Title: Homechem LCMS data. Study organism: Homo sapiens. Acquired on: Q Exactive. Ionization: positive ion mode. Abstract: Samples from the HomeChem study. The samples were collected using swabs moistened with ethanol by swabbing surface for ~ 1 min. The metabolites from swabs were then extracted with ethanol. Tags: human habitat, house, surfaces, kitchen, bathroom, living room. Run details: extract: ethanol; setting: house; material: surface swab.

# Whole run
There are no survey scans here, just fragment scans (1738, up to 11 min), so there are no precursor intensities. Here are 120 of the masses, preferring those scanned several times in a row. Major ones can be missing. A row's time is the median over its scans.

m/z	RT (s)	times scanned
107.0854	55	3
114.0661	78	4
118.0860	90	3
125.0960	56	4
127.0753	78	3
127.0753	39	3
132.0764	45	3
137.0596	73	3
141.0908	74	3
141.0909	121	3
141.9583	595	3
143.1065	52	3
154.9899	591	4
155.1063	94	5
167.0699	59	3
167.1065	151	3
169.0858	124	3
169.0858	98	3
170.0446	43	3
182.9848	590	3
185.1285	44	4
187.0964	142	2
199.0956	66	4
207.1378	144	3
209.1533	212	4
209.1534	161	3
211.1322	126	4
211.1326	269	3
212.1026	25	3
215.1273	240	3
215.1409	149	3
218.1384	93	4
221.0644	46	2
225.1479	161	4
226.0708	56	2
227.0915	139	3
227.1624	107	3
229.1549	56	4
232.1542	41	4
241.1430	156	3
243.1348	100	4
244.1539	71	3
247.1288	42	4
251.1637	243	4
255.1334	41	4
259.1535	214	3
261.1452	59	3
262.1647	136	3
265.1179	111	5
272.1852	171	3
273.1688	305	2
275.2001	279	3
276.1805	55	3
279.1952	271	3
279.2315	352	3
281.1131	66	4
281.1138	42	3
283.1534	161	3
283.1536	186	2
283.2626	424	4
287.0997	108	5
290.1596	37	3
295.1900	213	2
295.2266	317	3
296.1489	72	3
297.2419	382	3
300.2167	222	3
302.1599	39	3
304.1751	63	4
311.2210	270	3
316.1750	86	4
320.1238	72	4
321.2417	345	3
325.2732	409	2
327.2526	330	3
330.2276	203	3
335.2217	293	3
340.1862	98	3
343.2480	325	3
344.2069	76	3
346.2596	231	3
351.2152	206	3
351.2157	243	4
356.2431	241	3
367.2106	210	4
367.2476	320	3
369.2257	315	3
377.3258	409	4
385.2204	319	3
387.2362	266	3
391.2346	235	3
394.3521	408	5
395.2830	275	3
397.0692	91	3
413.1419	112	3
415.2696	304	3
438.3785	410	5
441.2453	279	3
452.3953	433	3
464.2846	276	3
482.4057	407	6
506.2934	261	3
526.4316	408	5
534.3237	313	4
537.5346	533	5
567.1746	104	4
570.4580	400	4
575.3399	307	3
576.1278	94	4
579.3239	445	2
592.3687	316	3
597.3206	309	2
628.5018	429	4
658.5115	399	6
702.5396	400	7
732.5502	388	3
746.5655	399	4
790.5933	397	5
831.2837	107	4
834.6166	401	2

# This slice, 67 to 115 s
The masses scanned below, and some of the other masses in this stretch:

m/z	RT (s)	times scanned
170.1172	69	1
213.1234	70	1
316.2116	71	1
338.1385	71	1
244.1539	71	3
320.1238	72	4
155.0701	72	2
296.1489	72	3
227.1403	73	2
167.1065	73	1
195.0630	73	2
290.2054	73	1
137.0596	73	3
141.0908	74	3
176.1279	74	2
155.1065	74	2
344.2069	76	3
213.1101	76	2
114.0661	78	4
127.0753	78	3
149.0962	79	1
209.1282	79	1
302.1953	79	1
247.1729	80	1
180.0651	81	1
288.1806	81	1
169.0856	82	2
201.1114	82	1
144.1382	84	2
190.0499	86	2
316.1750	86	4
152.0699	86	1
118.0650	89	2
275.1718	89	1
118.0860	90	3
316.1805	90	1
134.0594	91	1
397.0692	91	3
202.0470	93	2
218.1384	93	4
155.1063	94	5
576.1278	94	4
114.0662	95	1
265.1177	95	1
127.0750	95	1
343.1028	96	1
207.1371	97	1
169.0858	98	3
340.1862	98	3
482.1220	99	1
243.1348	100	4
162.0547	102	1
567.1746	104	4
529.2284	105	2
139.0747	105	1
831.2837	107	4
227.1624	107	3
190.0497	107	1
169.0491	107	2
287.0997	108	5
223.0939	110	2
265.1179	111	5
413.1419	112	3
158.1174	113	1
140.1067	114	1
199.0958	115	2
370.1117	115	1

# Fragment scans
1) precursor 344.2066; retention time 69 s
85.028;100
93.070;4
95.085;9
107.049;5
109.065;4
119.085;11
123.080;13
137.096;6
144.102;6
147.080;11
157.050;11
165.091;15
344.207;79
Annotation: Fragments are those of a acylcarnitine. Mass fits CAR 10:2;O2, C17H29NO6, as [M+H]+.
Peak assignments:
- 85.028 C4H5O2+
- 93.070 C7H9+
- 95.085 C7H11+
- 107.049 C7H7O+
- 109.065 C7H9O+
- 119.085 C9H11+
- 123.080 C8H11O+
- 137.096 C9H13O+
- 144.102 C7H14NO2+
- 147.080 C10H11O+
- 157.050 C7H9O4+
- 165.091 C10H13O2+
- 344.207 C17H30NO6+ (precursor)

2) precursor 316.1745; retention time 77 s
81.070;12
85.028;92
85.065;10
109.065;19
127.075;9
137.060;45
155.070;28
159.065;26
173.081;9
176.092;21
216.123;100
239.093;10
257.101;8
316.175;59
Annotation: Lipid: CAR 8:2;O2 (C15H25NO6, [M+H]+). The places of the oxygens and of any double bond are not determined.
Peak assignments:
- 81.070 C6H9+
- 85.028 C4H5O2+
- 85.065 C5H9O+
- 109.065 C7H9O+
- 127.075 C7H11O2+
- 137.060 C8H9O2+
- 155.070 C8H11O3+
- 159.065 C7H11O4+
- 173.081 C8H13O4+
- 176.092 C7H14NO4+
- 216.123 C10H18NO4+
- 257.101 C12H17O6+
- 316.175 C15H26NO6+ (precursor)

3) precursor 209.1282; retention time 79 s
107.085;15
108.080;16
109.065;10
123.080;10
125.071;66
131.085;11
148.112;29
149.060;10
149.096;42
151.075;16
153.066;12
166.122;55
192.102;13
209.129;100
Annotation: Best ion formula, uncertain: C11H17N2O2+. Estimated probability 0.89.
Peak assignments:
- 107.085 C8H11+
- 108.080 C7H10N+
- 109.065 C7H9O+
- 123.080 C8H11O+
- 125.071 C6H9N2O+
- 131.085 C10H11+
- 148.112 C10H14N+
- 149.060 C9H9O2+
- 149.096 C10H13O+
- 151.075 C9H11O2+
- 153.066 C7H9N2O2+
- 166.122 C10H16NO+
- 192.102 C11H14NO2+
- 209.129 C11H17N2O2+ (precursor)

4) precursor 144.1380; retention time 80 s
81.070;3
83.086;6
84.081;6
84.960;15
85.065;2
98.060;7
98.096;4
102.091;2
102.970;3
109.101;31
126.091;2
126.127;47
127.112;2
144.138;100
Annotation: Ion C8H18NO+, likely [M+H]+ of C8H17NO; structure open. Estimated probability 0.75.
Peak assignments:
- 81.070 C6H9+
- 83.086 C6H11+
- 84.081 C5H10N+
- 85.065 C5H9O+
- 98.096 C6H12N+
- 102.091 C5H12NO+
- 109.101 C8H13+
- 126.127 C8H16N+
- 127.112 C8H15O+
- 144.138 C8H18NO+ (precursor)

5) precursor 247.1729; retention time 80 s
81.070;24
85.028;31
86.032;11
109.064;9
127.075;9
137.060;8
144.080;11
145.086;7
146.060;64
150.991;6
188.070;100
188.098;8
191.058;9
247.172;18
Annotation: Best ion formula, uncertain: C12H24NO4+. What was isolated is the M+1 isotope of that ion.

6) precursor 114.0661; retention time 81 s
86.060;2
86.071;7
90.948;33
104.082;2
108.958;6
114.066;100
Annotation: Best ion formula, uncertain: C4H8N3O+.

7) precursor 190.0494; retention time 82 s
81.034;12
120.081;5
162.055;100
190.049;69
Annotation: Ion C10H8NO3+, likely [M+H]+ of C10H7NO3; structure open. Estimated probability 0.86.
Peak assignments:
- 81.034 C5H5O+
- 162.055 C9H8NO2+
- 190.049 C10H8NO3+ (precursor)
Chance of each structure for C10H7NO3 [M+H]+:
- 0.41 Kynurenic acid, O=C(O)c1cc(=O)c2ccccc2[nH]1
- 0.05 (8-hydroxyquinolin-2-yl) formate, O=COc1ccc2cccc(O)c2n1
- 0.54 not listed

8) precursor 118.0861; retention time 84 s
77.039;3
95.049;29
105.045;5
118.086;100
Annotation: Best ion formula, uncertain: C5H12NO2+.

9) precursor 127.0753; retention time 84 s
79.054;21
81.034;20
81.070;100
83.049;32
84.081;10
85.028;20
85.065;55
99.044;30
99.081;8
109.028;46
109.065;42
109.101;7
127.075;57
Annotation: Ion C7H11O2+, likely [M+H]+ of C7H10O2; structure open. Estimated probability 0.79.
Peak assignments:
- 79.054 C6H7+
- 81.034 C5H5O+
- 81.070 C6H9+
- 83.049 C5H7O+
- 85.028 C4H5O2+
- 85.065 C5H9O+
- 99.044 C5H7O2+
- 99.081 C6H11O+
- 109.065 C7H9O+
- 127.075 C7H11O2+ (precursor)
Chance of each structure for C7H10O2 [M+H]+:
- 0.04 2-oxohept-3-enal, CCCC=CC(=O)C=O
- 0.04 5-propylfuran-3-one, CCCC1=CC(=O)CO1
- 0.04 2-propylbut-2-enedial, CCCC(C=O)=CC=O
- 0.04 4-oxohept-2-enal, CCCC(=O)C=CC=O
- 0.84 not listed

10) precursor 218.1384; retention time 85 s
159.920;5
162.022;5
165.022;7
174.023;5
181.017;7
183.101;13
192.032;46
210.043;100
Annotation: Composition C10H20NO4+; not identified further. A better scan would help confirm this. Some main peaks are unassigned, so the spectrum may be mixed.

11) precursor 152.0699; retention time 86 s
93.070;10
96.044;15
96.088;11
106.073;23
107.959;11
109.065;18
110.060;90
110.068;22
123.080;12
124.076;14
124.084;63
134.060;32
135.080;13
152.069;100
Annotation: Ion C8H10NO2+, likely [M+H]+ of C8H9NO2; structure open. Estimated probability 0.86.
Peak assignments:
- 93.070 C7H9+
- 96.044 C5H6NO+
- 109.065 C7H9O+
- 110.060 C6H8NO+
- 124.076 C7H10NO+
- 134.060 C8H8NO+
- 152.069 C8H10NO2+ (precursor)
Chance of each structure for C8H9NO2 [M+H]+:
- 0.13 Acetaminophen, CC(=O)Nc1ccc(O)cc1
- 0.87 not listed

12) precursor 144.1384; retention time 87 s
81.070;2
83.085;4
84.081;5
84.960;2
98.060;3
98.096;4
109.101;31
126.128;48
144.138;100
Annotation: Ion C8H18NO+, likely [M+H]+ of C8H17NO; structure open. Estimated probability 0.74.
Peak assignments:
- 81.070 C6H9+
- 83.085 C6H11+
- 84.081 C5H10N+
- 98.096 C6H12N+
- 109.101 C8H13+
- 126.128 C8H16N+
- 144.138 C8H18NO+ (precursor)

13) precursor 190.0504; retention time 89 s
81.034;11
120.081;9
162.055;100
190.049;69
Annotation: Best ion formula, uncertain: C10H8NO3+. Estimated probability 0.54.
Peak assignments:
- 81.034 C5H5O+
- 162.055 C9H8NO2+
- 190.049 C10H8NO3+ (precursor)
Chance of each structure for C10H7NO3 [M+H]+:
- 0.41 Kynurenic acid, O=C(O)c1cc(=O)c2ccccc2[nH]1
- 0.59 not listed

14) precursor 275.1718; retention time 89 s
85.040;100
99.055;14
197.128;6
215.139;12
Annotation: Small ions: 99.055 C4H7N2O+, 85.040 C3H5N2O+. Formula candidates: C11H23N4O4+, score 0.17. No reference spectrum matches.

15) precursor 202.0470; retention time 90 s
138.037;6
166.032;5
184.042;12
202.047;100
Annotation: Composition C9H9NNaO3+; not identified further. Another ion of the same compound would help confirm this.

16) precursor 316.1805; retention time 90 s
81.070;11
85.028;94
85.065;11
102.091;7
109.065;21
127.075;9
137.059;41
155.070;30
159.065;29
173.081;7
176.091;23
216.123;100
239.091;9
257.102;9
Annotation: Small ions: 85.028 C4H5O2+, 81.070 C6H9+. No confident formula. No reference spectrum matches.

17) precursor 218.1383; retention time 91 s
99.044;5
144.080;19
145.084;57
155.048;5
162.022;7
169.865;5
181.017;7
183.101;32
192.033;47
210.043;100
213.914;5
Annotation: Composition C10H20NO4+; not identified further. A better scan would help confirm this. Some main peaks are unassigned, so the spectrum may be mixed.

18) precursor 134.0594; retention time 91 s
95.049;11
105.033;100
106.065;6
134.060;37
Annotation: Composition C8H8NO+; not identified further. Estimated probability 1.00.
Peak assignments:
- 95.049 C6H7O+
- 105.033 C7H5O+
- 106.065 C7H8N+
- 134.060 C8H8NO+ (precursor)
Chance of each structure:
- 0.13 N-methylidenebenzamide, C=NC(=O)c1ccccc1 as [M+H]+
- 0.07 2-imino-1-phenylethanone, N=CC(=O)c1ccccc1 as [M+H]+
- 0.03 N-(hydroxymethyl)benzamide, O=C(NCO)c1ccccc1 as [M+H-H2O]+
- 0.77 not listed

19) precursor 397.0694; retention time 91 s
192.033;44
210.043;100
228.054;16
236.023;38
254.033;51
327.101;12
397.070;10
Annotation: Formula candidates: C16H17N2O8S+, score 0.76. The first would be C16H16N2O8S as [M+H]+. Under C16H17N2O8S+: peaks explained: 254.033 C7H12NO7S+, 236.023 C7H10NO6S+, 210.043 C6H12NO5S+, 192.033 C6H10NO4S+. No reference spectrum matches.

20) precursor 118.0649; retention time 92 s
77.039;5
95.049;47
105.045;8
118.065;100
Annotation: Best ion formula, uncertain: C8H8N+.

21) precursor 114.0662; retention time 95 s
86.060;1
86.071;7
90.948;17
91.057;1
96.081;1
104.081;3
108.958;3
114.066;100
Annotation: Best ion formula, uncertain: C4H8N3O+.

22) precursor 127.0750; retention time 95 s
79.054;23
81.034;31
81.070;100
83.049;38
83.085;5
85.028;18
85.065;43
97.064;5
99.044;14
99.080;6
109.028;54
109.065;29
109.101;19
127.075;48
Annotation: Ion C7H11O2+, likely [M+H]+ of C7H10O2; structure open. Estimated probability 0.78.
Peak assignments:
- 79.054 C6H7+
- 81.034 C5H5O+
- 81.070 C6H9+
- 83.049 C5H7O+
- 83.085 C6H11+
- 85.028 C4H5O2+
- 85.065 C5H9O+
- 97.064 C6H9O+
- 99.044 C5H7O2+
- 99.080 C6H11O+
- 109.065 C7H9O+
- 127.075 C7H11O2+ (precursor)
Chance of each structure for C7H10O2 [M+H]+:
- 0.04 2-oxohept-3-enal, CCCC=CC(=O)C=O
- 0.04 5-propylfuran-3-one, CCCC1=CC(=O)CO1
- 0.04 2-propylbut-2-enedial, CCCC(C=O)=CC=O
- 0.04 4-oxohept-2-enal, CCCC(=O)C=CC=O
- 0.84 not listed

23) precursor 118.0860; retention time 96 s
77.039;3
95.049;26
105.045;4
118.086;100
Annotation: Best ion formula, uncertain: C5H12NO2+.

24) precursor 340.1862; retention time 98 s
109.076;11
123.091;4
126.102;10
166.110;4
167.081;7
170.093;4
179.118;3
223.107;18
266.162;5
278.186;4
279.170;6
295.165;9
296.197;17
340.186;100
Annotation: Best ion formula, uncertain: C16H26N3O5+. Estimated probability 0.87.
Peak assignments:
- 109.076 C6H9N2+
- 123.091 C7H11N2+
- 126.102 C6H12N3+
- 166.110 C9H14N2O+•
- 167.081 C8H11N2O2+
- 170.093 C7H12N3O2+
- 179.118 C10H15N2O+
- 223.107 C11H15N2O3+
- 266.162 C14H22N2O3+•
- 278.186 C15H24N3O2+
- 279.170 C15H23N2O3+
- 295.165 C15H23N2O4+
- 296.197 C15H26N3O3+
- 340.186 C16H26N3O5+ (precursor)

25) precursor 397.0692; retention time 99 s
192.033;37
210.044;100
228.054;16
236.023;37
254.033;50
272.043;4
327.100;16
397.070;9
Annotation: Formula candidates: C16H17N2O8S+, score 0.75. The first would be C16H16N2O8S as [M+H]+. Under C16H17N2O8S+: fragment formulas: 254.033 C7H12NO7S+, 236.023 C7H10NO6S+, 210.044 C6H12NO5S+, 192.033 C6H10NO4S+. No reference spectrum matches.

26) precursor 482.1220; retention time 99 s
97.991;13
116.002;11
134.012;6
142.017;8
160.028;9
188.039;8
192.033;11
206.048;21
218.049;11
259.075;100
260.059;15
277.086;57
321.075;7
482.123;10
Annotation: Formula candidates: C21H25NO10P+, score 0.15. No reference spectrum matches.

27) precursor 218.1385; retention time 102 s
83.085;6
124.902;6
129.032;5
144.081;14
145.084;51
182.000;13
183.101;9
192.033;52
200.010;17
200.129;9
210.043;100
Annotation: Composition C10H20NO4+; not identified further. A better scan would help confirm this. Some main peaks are unassigned, so the spectrum may be mixed.

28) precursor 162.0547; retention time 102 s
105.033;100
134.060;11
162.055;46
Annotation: Composition C9H8NO2+; not identified further. Estimated probability 0.99.
Peak assignments:
- 105.033 C7H5O+
- 134.060 C8H8NO+
- 162.055 C9H8NO2+ (precursor)
Chance of each structure:
- 0.17 2-phenyloxazol-5(4H)-one, O=C1CN=C(c2ccccc2)O1 as [M+H]+
- 0.05 Hippuric acid, O=C(O)CNC(=O)c1ccccc1 as [M+H-H2O]+
- 0.78 not listed

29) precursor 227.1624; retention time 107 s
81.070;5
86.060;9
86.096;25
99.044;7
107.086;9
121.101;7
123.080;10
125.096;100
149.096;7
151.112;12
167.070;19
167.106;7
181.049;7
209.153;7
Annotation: Small ions: 151.112 C10H15O+, 123.080 C8H11O+, 121.101 C9H13+, 107.086 C8H11+, 99.044 C5H7O2+, 81.070 C6H9+. No confident formula. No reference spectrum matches.

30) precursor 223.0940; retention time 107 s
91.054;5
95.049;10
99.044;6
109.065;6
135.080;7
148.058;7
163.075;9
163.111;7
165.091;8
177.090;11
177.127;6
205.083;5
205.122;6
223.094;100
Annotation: Ion C10H16NaO4+, likely [M+Na]+ of C10H16O4; structure open. Estimated probability 0.82.
Peak assignments:
- 91.054 C7H7+
- 95.049 C6H7O+
- 99.044 C5H7O2+
- 109.065 C7H9O+
- 163.075 C10H11O2+
- 165.091 C10H13O2+
- 205.083 C10H14NaO3+
- 223.094 C10H16NaO4+ (precursor)

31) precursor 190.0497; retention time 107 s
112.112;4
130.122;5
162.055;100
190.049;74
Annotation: Ion C10H8NO3+, likely [M+H]+ of C10H7NO3; structure open. Estimated probability 0.83.
Peak assignments:
- 162.055 C9H8NO2+
- 190.049 C10H8NO3+ (precursor)
Chance of each structure for C10H7NO3 [M+H]+:
- 0.37 Kynurenic acid, O=C(O)c1cc(=O)c2ccccc2[nH]1
- 0.07 8-hydroxy-2-quinolinecarboxylic acid, O=C(O)c1ccc2cccc(O)c2n1
- 0.56 not listed

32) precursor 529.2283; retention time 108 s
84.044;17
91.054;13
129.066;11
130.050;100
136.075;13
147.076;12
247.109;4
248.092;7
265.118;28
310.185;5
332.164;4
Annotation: Composition C26H33N4O8+; not identified further. Estimated probability 1.00. Likely class: Carboxylic acids and derivatives.
Peak assignments:
- 84.044 C4H6NO+
- 91.054 C7H7+
- 129.066 C5H9N2O2+
- 130.050 C5H8NO3+
- 136.075 C8H10NO+
- 147.076 C5H11N2O3+
- 247.109 C13H15N2O3+
- 248.092 C13H14NO4+
- 265.118 C13H17N2O4+
- 332.164 C22H22NO2+

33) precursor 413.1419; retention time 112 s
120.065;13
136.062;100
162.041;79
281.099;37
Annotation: Likely N6-Threonylcarbamoyladenosine, CC(O)C(NC(=O)Nc1ncnc2c1ncn2C1OC(CO)C(O)C1O)C(=O)O (C15H20N6O8, [M+H]+). Estimated probability 0.76. Likely class: Purine nucleosides.
Peak assignments:
- 120.065 C4H10NO3+ (piece *NC(C(=O)O)C(C)O)
- 136.062 C5H6N5+ protonated adenine
- 162.041 C6H4N5O+
- 281.099 C10H13N6O4+ (piece *n1cnc2c(NC(=O)NC(C(=O)O)C(C)O)ncnc21)
Chance of each structure for C15H20N6O8 [M+H]+:
- 0.76 N6-Threonylcarbamoyladenosine, CC(O)C(NC(=O)Nc1ncnc2c1ncn2C1OC(CO)C(O)C1O)C(=O)O
- 0.24 not listed

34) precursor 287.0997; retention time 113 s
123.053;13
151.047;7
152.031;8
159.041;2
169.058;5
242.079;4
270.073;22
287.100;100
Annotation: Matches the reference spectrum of Phenylacetylglutamine. Formula C13H16N2O4, ion [M+Na]+, structure NC(=O)CCC(NC(=O)Cc1ccccc1)C(=O)O. Class: Carboxylic acids and derivatives.
Peak assignments:
- 123.053 C4H8N2NaO+
- 151.047 C5H8N2NaO2+
- 152.031 C5H7NNaO3+
- 169.058 C5H10N2NaO3+
- 270.073 C13H13NNaO4+
- 287.100 C13H16N2NaO4+ (precursor)

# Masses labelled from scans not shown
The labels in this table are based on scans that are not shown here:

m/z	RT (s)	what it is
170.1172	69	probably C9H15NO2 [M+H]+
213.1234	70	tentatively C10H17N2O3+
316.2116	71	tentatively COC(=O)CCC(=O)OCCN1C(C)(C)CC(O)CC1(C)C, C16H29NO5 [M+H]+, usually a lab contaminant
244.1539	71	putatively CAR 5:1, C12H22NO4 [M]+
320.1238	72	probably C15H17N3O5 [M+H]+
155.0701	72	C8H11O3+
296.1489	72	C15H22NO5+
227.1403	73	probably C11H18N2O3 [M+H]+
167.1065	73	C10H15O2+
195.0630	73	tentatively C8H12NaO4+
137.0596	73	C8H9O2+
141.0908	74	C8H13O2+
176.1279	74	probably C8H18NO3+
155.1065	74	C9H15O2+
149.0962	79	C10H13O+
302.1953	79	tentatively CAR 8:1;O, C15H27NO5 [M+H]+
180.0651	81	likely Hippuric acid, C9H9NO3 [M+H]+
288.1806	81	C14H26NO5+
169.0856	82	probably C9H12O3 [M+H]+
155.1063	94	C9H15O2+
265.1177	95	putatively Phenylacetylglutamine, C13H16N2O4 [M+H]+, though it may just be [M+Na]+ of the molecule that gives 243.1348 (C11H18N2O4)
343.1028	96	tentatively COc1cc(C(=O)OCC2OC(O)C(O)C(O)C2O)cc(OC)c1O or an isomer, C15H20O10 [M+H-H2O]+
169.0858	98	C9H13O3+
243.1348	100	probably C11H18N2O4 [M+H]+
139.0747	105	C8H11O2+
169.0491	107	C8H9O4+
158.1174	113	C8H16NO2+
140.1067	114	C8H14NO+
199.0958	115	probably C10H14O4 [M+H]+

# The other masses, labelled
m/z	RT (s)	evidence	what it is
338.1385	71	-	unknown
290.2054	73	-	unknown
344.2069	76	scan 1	CAR 10:2;O2, C17H29NO6 [M+H]+
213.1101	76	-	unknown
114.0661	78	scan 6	tentatively C4H8N3O+
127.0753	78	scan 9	probably C7H10O2 [M+H]+
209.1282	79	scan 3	tentatively C11H17N2O2+
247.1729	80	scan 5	perhaps an isotope peak of C12H24NO4+
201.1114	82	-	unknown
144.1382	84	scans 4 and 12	probably C8H17NO [M+H]+
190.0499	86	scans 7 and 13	probably C10H7NO3 [M+H]+
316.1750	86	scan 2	CAR 8:2;O2, C15H25NO6 [M+H]+
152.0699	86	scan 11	probably C8H9NO2 [M+H]+
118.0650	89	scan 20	tentatively C8H8N+
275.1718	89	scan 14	unknown
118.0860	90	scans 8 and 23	tentatively C5H12NO2+
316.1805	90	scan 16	unknown
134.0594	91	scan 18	C8H8NO+
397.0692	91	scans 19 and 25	unknown
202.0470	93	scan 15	probably C9H9NNaO3+
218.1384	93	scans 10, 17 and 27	probably C10H20NO4+ (the spectrum may be mixed)
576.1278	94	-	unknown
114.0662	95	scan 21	tentatively C4H8N3O+
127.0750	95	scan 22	probably C7H10O2 [M+H]+
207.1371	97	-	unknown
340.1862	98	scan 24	tentatively C16H26N3O5+
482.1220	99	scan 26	unknown
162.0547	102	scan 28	C9H8NO2+
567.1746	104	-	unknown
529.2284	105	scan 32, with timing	probably [2M+H]+ of the molecule that gives 287.0997 (putatively Phenylacetylglutamine)
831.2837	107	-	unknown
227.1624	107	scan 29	unknown
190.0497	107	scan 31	probably C10H7NO3 [M+H]+
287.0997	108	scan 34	putatively Phenylacetylglutamine, C13H16N2O4 [M+Na]+
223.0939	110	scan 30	probably C10H16O4 [M+Na]+
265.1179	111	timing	probably [M+H]+ of the molecule that gives 287.0997 (putatively Phenylacetylglutamine)
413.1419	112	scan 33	likely N6-Threonylcarbamoyladenosine, C15H20N6O8 [M+H]+
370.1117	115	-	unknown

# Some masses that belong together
- At 108 s, 3 masses probably come from one molecule, putatively Phenylacetylglutamine (C13H16N2O4): 287.0997 [M+Na]+, 265.1179 [M+H]+ and 529.2284 [2M+H]+.